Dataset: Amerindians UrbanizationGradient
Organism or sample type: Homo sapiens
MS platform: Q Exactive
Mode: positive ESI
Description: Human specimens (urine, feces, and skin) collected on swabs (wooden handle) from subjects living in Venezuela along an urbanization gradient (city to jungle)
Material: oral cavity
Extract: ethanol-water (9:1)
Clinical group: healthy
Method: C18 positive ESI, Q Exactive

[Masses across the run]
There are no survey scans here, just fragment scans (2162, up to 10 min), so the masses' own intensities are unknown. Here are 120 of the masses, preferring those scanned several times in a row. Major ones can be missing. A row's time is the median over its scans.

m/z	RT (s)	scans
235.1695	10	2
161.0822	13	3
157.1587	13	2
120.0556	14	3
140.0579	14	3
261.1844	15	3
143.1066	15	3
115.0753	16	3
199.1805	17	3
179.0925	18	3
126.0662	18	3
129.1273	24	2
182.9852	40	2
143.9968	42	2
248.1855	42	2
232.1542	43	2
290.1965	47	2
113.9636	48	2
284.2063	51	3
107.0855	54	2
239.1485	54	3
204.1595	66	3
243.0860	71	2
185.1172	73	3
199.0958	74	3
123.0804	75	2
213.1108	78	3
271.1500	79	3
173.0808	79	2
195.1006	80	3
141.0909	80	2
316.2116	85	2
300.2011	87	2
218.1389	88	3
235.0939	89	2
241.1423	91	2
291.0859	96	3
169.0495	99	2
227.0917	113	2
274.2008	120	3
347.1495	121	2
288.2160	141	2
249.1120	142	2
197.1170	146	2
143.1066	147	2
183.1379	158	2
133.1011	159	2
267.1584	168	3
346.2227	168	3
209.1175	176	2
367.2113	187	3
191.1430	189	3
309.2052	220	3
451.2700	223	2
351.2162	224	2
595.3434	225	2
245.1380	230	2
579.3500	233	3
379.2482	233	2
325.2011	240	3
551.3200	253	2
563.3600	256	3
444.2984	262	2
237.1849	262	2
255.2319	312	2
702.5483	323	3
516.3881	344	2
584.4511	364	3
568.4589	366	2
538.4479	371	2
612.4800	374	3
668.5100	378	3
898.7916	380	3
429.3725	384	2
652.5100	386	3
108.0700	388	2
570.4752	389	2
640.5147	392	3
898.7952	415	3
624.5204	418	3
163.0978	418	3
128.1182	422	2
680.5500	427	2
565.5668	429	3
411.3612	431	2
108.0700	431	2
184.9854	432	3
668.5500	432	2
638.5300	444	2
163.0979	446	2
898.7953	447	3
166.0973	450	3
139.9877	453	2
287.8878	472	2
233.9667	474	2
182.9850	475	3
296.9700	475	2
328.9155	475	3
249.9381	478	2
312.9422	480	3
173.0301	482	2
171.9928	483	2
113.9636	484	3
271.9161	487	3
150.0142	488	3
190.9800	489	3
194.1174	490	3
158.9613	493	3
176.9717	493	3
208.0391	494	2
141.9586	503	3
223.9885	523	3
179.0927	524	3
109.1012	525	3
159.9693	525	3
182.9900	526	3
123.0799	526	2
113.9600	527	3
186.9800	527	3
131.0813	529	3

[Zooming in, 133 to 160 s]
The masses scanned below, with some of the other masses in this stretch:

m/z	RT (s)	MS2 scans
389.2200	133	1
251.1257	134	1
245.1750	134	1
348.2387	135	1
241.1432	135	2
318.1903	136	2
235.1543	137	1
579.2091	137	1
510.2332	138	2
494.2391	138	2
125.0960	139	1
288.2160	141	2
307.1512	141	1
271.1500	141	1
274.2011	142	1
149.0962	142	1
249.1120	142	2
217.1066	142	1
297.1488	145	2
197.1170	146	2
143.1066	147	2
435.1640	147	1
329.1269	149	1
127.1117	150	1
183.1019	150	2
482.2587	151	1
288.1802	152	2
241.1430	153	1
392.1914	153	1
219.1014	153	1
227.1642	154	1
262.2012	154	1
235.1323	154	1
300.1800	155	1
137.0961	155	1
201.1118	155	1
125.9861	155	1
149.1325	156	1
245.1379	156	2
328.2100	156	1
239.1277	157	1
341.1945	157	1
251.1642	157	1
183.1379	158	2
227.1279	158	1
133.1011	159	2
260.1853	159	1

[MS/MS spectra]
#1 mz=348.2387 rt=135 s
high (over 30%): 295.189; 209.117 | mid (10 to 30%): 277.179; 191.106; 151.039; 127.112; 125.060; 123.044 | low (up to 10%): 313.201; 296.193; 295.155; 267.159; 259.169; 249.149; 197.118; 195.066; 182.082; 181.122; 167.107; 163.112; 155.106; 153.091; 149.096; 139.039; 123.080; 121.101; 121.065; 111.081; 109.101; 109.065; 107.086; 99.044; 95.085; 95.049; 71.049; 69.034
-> Ion C17H34NO6+, likely [M+NH4]+ of C17H30O6; structure open.
Peak formulas, by exact mass:
69.034 C4H5O+
71.049 C4H7O+
95.049 C6H7O+
95.085 C7H11+
99.044 C5H7O2+
107.086 C8H11+
109.065 C7H9O+
109.101 C8H13+
111.081 C7H11O+
121.065 C8H9O+
123.044 C7H7O2+
125.060 C7H9O2+
127.112 C8H15O+
139.039 C7H7O3+
149.096 C10H13O+
151.039 C8H7O3+
153.091 C9H13O2+
155.106 C9H15O2+
163.112 C11H15O+
167.107 C10H15O2+
181.122 C11H17O2+
182.082 C9H12NO3+
191.106 C12H15O2+
249.149 C15H21O3+
259.169 C17H23O2+
267.159 C15H23O4+
277.179 C17H25O3+
295.189 C17H27O4+
313.201 C17H29O5+

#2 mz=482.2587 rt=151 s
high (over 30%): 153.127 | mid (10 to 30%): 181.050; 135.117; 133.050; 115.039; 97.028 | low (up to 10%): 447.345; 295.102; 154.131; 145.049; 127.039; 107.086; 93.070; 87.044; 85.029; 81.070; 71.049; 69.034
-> Ion C21H40NO11+, likely [M+NH4]+ of C21H36O11; structure open.
Chance of each structure for C21H36O11 [M+NH4]+:
0.13 C=CC1(C)CCC(C(C)(C)OC2OC(COC3OCC(O)(CO)C3O)C(O)C(O)C2O)O1
0.04 CC1(C)C2CCC(O)(COC3OC(COC4OCC(O)(CO)C4O)C(O)C(O)C3O)C1C2
0.04 CC1(C)OC2(C)CCC1CC2OC1OC(COC2OCC(O)(CO)C2O)C(O)C(O)C1O
0.04 Linalool oxide D 3-[apiosyl-(1->6)-glucoside], C=CC1(C)CCC(OC2OC(COC3OCC(O)(CO)C3O)C(O)C(O)C2O)C(C)(C)O1
0.75 other
Peak formulas, by exact mass:
69.034 C4H5O+
71.049 C4H7O+
81.070 C6H9+
85.029 C4H5O2+
87.044 C4H7O2+
93.070 C7H9+
97.028 C5H5O2+
115.039 C5H7O3+
133.050 C5H9O4+
135.117 C10H15+
153.127 C10H17O+
181.050 C9H9O4+

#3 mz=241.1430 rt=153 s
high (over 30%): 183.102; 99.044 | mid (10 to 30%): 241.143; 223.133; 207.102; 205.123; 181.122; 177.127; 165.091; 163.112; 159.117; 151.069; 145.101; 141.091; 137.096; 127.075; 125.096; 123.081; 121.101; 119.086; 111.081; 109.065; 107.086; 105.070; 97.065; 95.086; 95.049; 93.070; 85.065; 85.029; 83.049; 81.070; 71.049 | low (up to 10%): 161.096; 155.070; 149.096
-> Ion C13H21O4+, likely [M+H]+ of C13H20O4; structure open.
Peak formulas, by exact mass:
71.049 C4H7O+
81.070 C6H9+
83.049 C5H7O+
85.029 C4H5O2+
85.065 C5H9O+
93.070 C7H9+
95.049 C6H7O+
95.086 C7H11+
97.065 C6H9O+
99.044 C5H7O2+
105.070 C8H9+
107.086 C8H11+
109.065 C7H9O+
111.081 C7H11O+
119.086 C9H11+
127.075 C7H11O2+
137.096 C9H13O+
141.091 C8H13O2+
145.101 C11H13+
149.096 C10H13O+
155.070 C8H11O3+
159.117 C12H15+
161.096 C11H13O+
163.112 C11H15O+
165.091 C10H13O2+
177.127 C12H17O+
181.122 C11H17O2+
183.102 C10H15O3+
205.123 C13H17O2+
207.102 C12H15O3+
223.133 C13H19O3+
241.143 C13H21O4+ (precursor)

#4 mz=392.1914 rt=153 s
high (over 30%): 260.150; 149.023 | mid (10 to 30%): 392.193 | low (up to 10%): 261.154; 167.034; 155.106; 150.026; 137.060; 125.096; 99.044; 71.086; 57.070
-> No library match. No formula scored well. Mass differences fit C5H8O4 to 260.150. Fragments with one fitting formula: 71.086 C5H11+.

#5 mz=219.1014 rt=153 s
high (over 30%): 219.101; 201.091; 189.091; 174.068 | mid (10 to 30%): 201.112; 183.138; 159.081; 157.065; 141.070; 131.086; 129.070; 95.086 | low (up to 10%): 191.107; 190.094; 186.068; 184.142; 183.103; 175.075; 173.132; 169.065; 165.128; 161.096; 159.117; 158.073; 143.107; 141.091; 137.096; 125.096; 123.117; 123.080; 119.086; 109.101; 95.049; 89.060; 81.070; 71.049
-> Ion formula C13H15O3+; adduct and structure open.
Peak formulas, by exact mass:
71.049 C4H7O+
81.070 C6H9+
95.049 C6H7O+
95.086 C7H11+
119.086 C9H11+
129.070 C10H9+
131.086 C10H11+
137.096 C9H13O+
141.070 C11H9+
157.065 C11H9O+
159.081 C11H11O+
161.096 C11H13O+
169.065 C12H9O+
174.068 C11H10O2+•
175.075 C11H11O2+
189.091 C12H13O2+
191.107 C12H15O2+
201.091 C13H13O2+
219.101 C13H15O3+ (precursor)

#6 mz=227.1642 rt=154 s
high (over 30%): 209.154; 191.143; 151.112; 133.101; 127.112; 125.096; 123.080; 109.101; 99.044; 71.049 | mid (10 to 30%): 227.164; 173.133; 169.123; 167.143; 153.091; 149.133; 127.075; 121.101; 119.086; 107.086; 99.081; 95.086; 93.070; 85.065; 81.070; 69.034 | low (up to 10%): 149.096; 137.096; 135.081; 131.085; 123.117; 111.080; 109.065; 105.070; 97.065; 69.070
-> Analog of 7-methylidene-10-oxo-4-propan-2-ylundec-5-enoic acid (C=C(C=CC(CCC(=O)O)C(C)C)CCC(C)=O); mass difference -26.0157, -C2H2. (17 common, 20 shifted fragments) Formula C13H22O3, [M+H]+. Treat the relationship as a lead only.
Peak formulas, by exact mass:
69.070 C5H9+
71.049 C4H7O+
81.070 C6H9+
85.065 C5H9O+
93.070 C7H9+
95.086 C7H11+
97.065 C6H9O+
99.044 C5H7O2+
105.070 C8H9+
107.086 C8H11+
109.065 C7H9O+
109.101 C8H13+
111.080 C7H11O+
119.086 C9H11+
123.117 C9H15+
127.075 C7H11O2+
127.112 C8H15O+
131.085 C10H11+
137.096 C9H13O+
149.096 C10H13O+
149.133 C11H17+
151.112 C10H15O+
153.091 C9H13O2+
167.143 C11H19O+
169.123 C10H17O2+
173.133 C13H17+
191.143 C13H19O+
209.154 C13H21O2+
227.164 C13H23O3+ (precursor)

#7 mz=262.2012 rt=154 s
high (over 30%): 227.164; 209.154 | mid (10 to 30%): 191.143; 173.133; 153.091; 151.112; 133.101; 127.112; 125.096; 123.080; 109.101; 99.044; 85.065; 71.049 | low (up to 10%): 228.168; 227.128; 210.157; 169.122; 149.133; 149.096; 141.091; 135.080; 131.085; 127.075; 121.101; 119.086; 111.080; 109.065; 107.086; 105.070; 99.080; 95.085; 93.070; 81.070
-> Ion C13H28NO4+, likely [M+NH4]+ of C13H24O4; structure open.
Chance of each structure for C13H24O4 [M+NH4]+:
0.11 CC(=O)CCC(O)C1(C)CCC(C(C)(C)O)O1
0.89 other
Peak formulas, by exact mass:
71.049 C4H7O+
85.065 C5H9O+
99.044 C5H7O2+
99.080 C6H11O+
107.086 C8H11+
109.101 C8H13+
127.112 C8H15O+
149.133 C11H17+
151.112 C10H15O+
173.133 C13H17+
191.143 C13H19O+
209.154 C13H21O2+
227.164 C13H23O3+

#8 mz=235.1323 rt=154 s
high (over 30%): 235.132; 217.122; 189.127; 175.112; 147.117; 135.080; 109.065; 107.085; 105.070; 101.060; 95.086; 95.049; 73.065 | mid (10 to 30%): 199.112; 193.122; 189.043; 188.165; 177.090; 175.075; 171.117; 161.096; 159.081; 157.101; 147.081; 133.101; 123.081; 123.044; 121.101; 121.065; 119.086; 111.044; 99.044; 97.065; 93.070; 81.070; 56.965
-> Ion formula C14H19O3+; adduct and structure open.
Peak formulas, by exact mass:
73.065 C4H9O+
81.070 C6H9+
93.070 C7H9+
95.049 C6H7O+
95.086 C7H11+
97.065 C6H9O+
99.044 C5H7O2+
101.060 C5H9O2+
105.070 C8H9+
107.085 C8H11+
109.065 C7H9O+
111.044 C6H7O2+
119.086 C9H11+
121.065 C8H9O+
123.044 C7H7O2+
147.081 C10H11O+
147.117 C11H15+
157.101 C12H13+
159.081 C11H11O+
161.096 C11H13O+
171.117 C13H15+
175.075 C11H11O2+
175.112 C12H15O+
189.127 C13H17O+
193.122 C12H17O2+
199.112 C14H15O+
217.122 C14H17O2+
235.132 C14H19O3+ (precursor)

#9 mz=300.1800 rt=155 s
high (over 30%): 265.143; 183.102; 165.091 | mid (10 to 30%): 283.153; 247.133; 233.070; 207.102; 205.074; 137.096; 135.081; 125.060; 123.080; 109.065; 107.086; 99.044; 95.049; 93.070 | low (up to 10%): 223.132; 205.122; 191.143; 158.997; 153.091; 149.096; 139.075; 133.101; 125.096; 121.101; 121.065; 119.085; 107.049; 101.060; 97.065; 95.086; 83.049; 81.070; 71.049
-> Ion C15H26NO5+, likely [M+NH4]+ of C15H22O5; structure open.
Peak formulas, by exact mass:
71.049 C4H7O+
81.070 C6H9+
83.049 C5H7O+
93.070 C7H9+
95.049 C6H7O+
95.086 C7H11+
97.065 C6H9O+
99.044 C5H7O2+
101.060 C5H9O2+
107.049 C7H7O+
107.086 C8H11+
109.065 C7H9O+
119.085 C9H11+
121.065 C8H9O+
125.060 C7H9O2+
137.096 C9H13O+
139.075 C8H11O2+
149.096 C10H13O+
153.091 C9H13O2+
165.091 C10H13O2+
183.102 C10H15O3+
191.143 C13H19O+
205.122 C13H17O2+
207.102 C12H15O3+
223.132 C13H19O3+
247.133 C15H19O3+
265.143 C15H21O4+
283.153 C15H23O5+

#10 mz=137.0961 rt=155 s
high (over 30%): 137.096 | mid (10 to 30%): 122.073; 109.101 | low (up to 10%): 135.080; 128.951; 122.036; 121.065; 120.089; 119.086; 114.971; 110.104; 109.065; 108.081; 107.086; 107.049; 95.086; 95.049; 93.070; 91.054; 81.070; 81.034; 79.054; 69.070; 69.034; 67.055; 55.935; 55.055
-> Ion formula C9H13O+; adduct and structure open.
Peak formulas, by exact mass:
67.055 C5H7+
69.034 C4H5O+
79.054 C6H7+
81.070 C6H9+
91.054 C7H7+
93.070 C7H9+
95.049 C6H7O+
95.086 C7H11+
107.049 C7H7O+
109.065 C7H9O+
109.101 C8H13+
119.086 C9H11+
121.065 C8H9O+
122.073 C8H10O+•
137.096 C9H13O+ (precursor)

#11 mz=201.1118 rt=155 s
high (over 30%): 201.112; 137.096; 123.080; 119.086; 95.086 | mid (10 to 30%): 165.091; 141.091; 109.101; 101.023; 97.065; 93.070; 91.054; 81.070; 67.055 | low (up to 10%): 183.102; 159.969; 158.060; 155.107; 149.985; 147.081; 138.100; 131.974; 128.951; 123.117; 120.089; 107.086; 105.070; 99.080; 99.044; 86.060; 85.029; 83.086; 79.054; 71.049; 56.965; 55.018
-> Level 3: related to FA 12:2;O2, with -C2H4 (-28.0313 Da). 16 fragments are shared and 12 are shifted. Formula C10H16O4, [M+H]+. The formula is firmer than the structure.
Peak formulas, by exact mass:
55.018 C3H3O+
67.055 C5H7+
71.049 C4H7O+
79.054 C6H7+
81.070 C6H9+
83.086 C6H11+
85.029 C4H5O2+
91.054 C7H7+
93.070 C7H9+
95.086 C7H11+
97.065 C6H9O+
99.044 C5H7O2+
99.080 C6H11O+
105.070 C8H9+
107.086 C8H11+
109.101 C8H13+
119.086 C9H11+
123.117 C9H15+
137.096 C9H13O+
141.091 C8H13O2+
147.081 C10H11O+
155.107 C9H15O2+
165.091 C10H13O2+
201.112 C10H17O4+ (precursor)

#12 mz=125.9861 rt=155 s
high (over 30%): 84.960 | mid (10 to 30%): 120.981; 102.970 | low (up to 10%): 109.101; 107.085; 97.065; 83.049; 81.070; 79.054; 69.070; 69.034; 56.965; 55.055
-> Probably not a sample metabolite as such: calcium adduct ion, CaC3H4NO2+.

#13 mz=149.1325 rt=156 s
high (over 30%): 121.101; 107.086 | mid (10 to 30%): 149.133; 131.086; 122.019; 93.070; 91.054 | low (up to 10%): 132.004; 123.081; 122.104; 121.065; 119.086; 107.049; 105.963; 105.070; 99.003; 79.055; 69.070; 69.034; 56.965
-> Ion formula C11H17+; adduct and structure open.
Peak formulas, by exact mass:
79.055 C6H7+
91.054 C7H7+
93.070 C7H9+
105.070 C8H9+
107.086 C8H11+
149.133 C11H17+ (precursor)

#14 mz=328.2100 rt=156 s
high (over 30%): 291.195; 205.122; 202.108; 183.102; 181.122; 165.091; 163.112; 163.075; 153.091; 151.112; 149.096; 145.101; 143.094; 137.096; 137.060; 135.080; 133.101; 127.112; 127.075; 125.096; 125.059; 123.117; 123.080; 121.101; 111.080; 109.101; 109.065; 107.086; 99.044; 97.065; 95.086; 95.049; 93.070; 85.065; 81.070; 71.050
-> Best ion formula, uncertain: C17H30NO5+. This scan alone may not settle the call.
Peak formulas, by exact mass:
71.050 C4H7O+
81.070 C6H9+
85.065 C5H9O+
93.070 C7H9+
95.049 C6H7O+
95.086 C7H11+
97.065 C6H9O+
99.044 C5H7O2+
107.086 C8H11+
109.065 C7H9O+
109.101 C8H13+
111.080 C7H11O+
123.117 C9H15+
125.059 C7H9O2+
127.075 C7H11O2+
127.112 C8H15O+
137.060 C8H9O2+
137.096 C9H13O+
145.101 C11H13+
149.096 C10H13O+
151.112 C10H15O+
153.091 C9H13O2+
163.075 C10H11O2+
163.112 C11H15O+
165.091 C10H13O2+
181.122 C11H17O2+
183.102 C10H15O3+
202.108 C9H16NO4+

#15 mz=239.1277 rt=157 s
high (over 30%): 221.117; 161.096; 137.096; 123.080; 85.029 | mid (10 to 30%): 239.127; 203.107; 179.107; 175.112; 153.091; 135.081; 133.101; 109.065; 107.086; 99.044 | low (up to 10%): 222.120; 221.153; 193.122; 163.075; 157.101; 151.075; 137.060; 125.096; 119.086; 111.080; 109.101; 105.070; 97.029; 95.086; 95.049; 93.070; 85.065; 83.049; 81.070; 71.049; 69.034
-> Ion C13H19O4+, likely [M+H]+ of C13H18O4; structure open.
Peak formulas, by exact mass:
69.034 C4H5O+
71.049 C4H7O+
81.070 C6H9+
83.049 C5H7O+
85.029 C4H5O2+
85.065 C5H9O+
93.070 C7H9+
95.049 C6H7O+
95.086 C7H11+
97.029 C5H5O2+
99.044 C5H7O2+
105.070 C8H9+
107.086 C8H11+
109.065 C7H9O+
109.101 C8H13+
111.080 C7H11O+
119.086 C9H11+
137.060 C8H9O2+
137.096 C9H13O+
151.075 C9H11O2+
153.091 C9H13O2+
157.101 C12H13+
161.096 C11H13O+
163.075 C10H11O2+
175.112 C12H15O+
179.107 C11H15O2+
193.122 C12H17O2+
203.107 C13H15O2+
221.117 C13H17O3+
239.127 C13H19O4+ (precursor)

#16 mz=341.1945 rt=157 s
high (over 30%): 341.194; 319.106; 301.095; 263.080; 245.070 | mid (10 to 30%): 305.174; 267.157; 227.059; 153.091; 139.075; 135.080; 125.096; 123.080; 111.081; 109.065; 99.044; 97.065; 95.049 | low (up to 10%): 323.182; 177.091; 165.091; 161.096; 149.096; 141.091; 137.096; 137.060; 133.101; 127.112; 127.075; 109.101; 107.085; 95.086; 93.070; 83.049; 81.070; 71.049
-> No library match. No formula scored well. Mass differences fit 2 H2O to 305.174. Fragments with one fitting formula: 111.081 C7H11O+, 109.101 C8H13+, 107.085 C8H11+, 99.044 C5H7O2+, 95.086 C7H11+, 95.049 C6H7O+, 93.070 C7H9+, 83.049 C5H7O+, 81.070 C6H9+, 71.049 C4H7O+.

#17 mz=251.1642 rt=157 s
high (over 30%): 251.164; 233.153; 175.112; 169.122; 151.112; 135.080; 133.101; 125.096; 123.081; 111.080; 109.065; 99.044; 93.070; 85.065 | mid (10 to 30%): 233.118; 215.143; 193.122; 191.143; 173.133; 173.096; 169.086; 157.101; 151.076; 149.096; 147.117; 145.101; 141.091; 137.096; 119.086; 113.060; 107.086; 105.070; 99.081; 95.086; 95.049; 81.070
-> Ion formula C15H23O3+; adduct and structure open.
Peak formulas, by exact mass:
81.070 C6H9+
85.065 C5H9O+
93.070 C7H9+
95.049 C6H7O+
95.086 C7H11+
99.044 C5H7O2+
99.081 C6H11O+
105.070 C8H9+
107.086 C8H11+
109.065 C7H9O+
111.080 C7H11O+
113.060 C6H9O2+
119.086 C9H11+
137.096 C9H13O+
141.091 C8H13O2+
145.101 C11H13+
147.117 C11H15+
149.096 C10H13O+
151.076 C9H11O2+
151.112 C10H15O+
157.101 C12H13+
169.086 C9H13O3+
169.122 C10H17O2+
173.096 C12H13O+
173.133 C13H17+
175.112 C12H15O+
191.143 C13H19O+
193.122 C12H17O2+
215.143 C15H19O+
233.153 C15H21O2+
251.164 C15H23O3+ (precursor)

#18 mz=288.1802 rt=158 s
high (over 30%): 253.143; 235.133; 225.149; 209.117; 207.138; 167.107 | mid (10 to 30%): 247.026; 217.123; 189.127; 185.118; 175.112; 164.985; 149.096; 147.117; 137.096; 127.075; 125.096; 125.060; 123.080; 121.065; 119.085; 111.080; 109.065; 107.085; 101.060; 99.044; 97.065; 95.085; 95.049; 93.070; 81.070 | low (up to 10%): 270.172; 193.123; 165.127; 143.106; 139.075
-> Ion C14H26NO5+, likely [M+NH4]+ of C14H22O5; structure open.
Peak formulas, by exact mass:
81.070 C6H9+
93.070 C7H9+
95.049 C6H7O+
95.085 C7H11+
97.065 C6H9O+
99.044 C5H7O2+
101.060 C5H9O2+
107.085 C8H11+
109.065 C7H9O+
111.080 C7H11O+
119.085 C9H11+
121.065 C8H9O+
125.060 C7H9O2+
127.075 C7H11O2+
137.096 C9H13O+
139.075 C8H11O2+
143.106 C8H15O2+
147.117 C11H15+
149.096 C10H13O+
165.127 C11H17O+
167.107 C10H15O2+
175.112 C12H15O+
185.118 C10H17O3+
189.127 C13H17O+
193.123 C12H17O2+
207.138 C13H19O2+
209.117 C12H17O3+
217.123 C14H17O2+
225.149 C13H21O3+
235.133 C14H19O3+
253.143 C14H21O4+

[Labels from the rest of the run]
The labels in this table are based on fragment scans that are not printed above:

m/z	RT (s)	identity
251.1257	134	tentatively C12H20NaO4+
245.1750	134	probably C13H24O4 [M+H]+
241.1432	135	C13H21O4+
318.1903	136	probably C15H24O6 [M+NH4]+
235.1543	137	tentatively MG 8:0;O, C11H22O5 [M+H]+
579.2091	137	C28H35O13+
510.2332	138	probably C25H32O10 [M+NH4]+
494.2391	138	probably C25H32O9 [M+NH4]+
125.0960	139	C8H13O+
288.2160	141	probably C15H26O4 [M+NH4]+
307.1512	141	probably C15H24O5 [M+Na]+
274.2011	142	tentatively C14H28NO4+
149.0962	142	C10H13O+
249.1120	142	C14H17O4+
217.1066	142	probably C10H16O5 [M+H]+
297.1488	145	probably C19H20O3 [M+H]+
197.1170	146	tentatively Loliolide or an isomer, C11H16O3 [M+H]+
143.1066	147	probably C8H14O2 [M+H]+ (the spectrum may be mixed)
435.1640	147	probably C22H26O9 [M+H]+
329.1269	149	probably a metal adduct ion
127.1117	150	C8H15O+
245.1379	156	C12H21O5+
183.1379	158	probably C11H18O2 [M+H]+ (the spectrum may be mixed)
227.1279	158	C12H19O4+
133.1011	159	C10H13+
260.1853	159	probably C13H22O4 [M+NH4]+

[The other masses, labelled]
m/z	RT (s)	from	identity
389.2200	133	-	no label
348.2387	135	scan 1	probably C17H30O6 [M+NH4]+
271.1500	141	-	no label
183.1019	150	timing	probably [M+H-H2O]+ of the molecule that gives 201.1118 (C10H16O4)
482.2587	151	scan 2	probably C21H36O11 [M+NH4]+
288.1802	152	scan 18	probably C14H22O5 [M+NH4]+
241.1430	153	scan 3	probably C13H20O4 [M+H]+
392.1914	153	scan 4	no label
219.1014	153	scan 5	C13H15O3+
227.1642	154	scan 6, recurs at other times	probably C13H22O3 [M+H]+ (perhaps background, or a peak's tail)
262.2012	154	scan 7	probably C13H24O4 [M+NH4]+
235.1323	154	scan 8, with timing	probably [M+H-2H2O]+ of the molecule that gives 288.1802 (C14H22O5)
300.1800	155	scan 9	probably C15H22O5 [M+NH4]+
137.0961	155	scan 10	C9H13O+
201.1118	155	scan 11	probably C10H16O4 [M+H]+
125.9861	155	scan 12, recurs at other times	probably a calcium adduct ion (perhaps background, or a peak's tail)
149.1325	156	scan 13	C11H17+
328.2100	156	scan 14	tentatively C17H30NO5+
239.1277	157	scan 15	probably C13H18O4 [M+H]+
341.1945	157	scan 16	no label
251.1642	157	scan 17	C15H23O3+

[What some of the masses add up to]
- At 152 s, 2 masses probably come from one molecule, C14H22O5: 288.1802 [M+NH4]+ and 235.1323 [M+H-2H2O]+.
- At 155 s, 2 masses probably come from one molecule, C10H16O4: 201.1118 [M+H]+ and 183.1019 [M+H-H2O]+.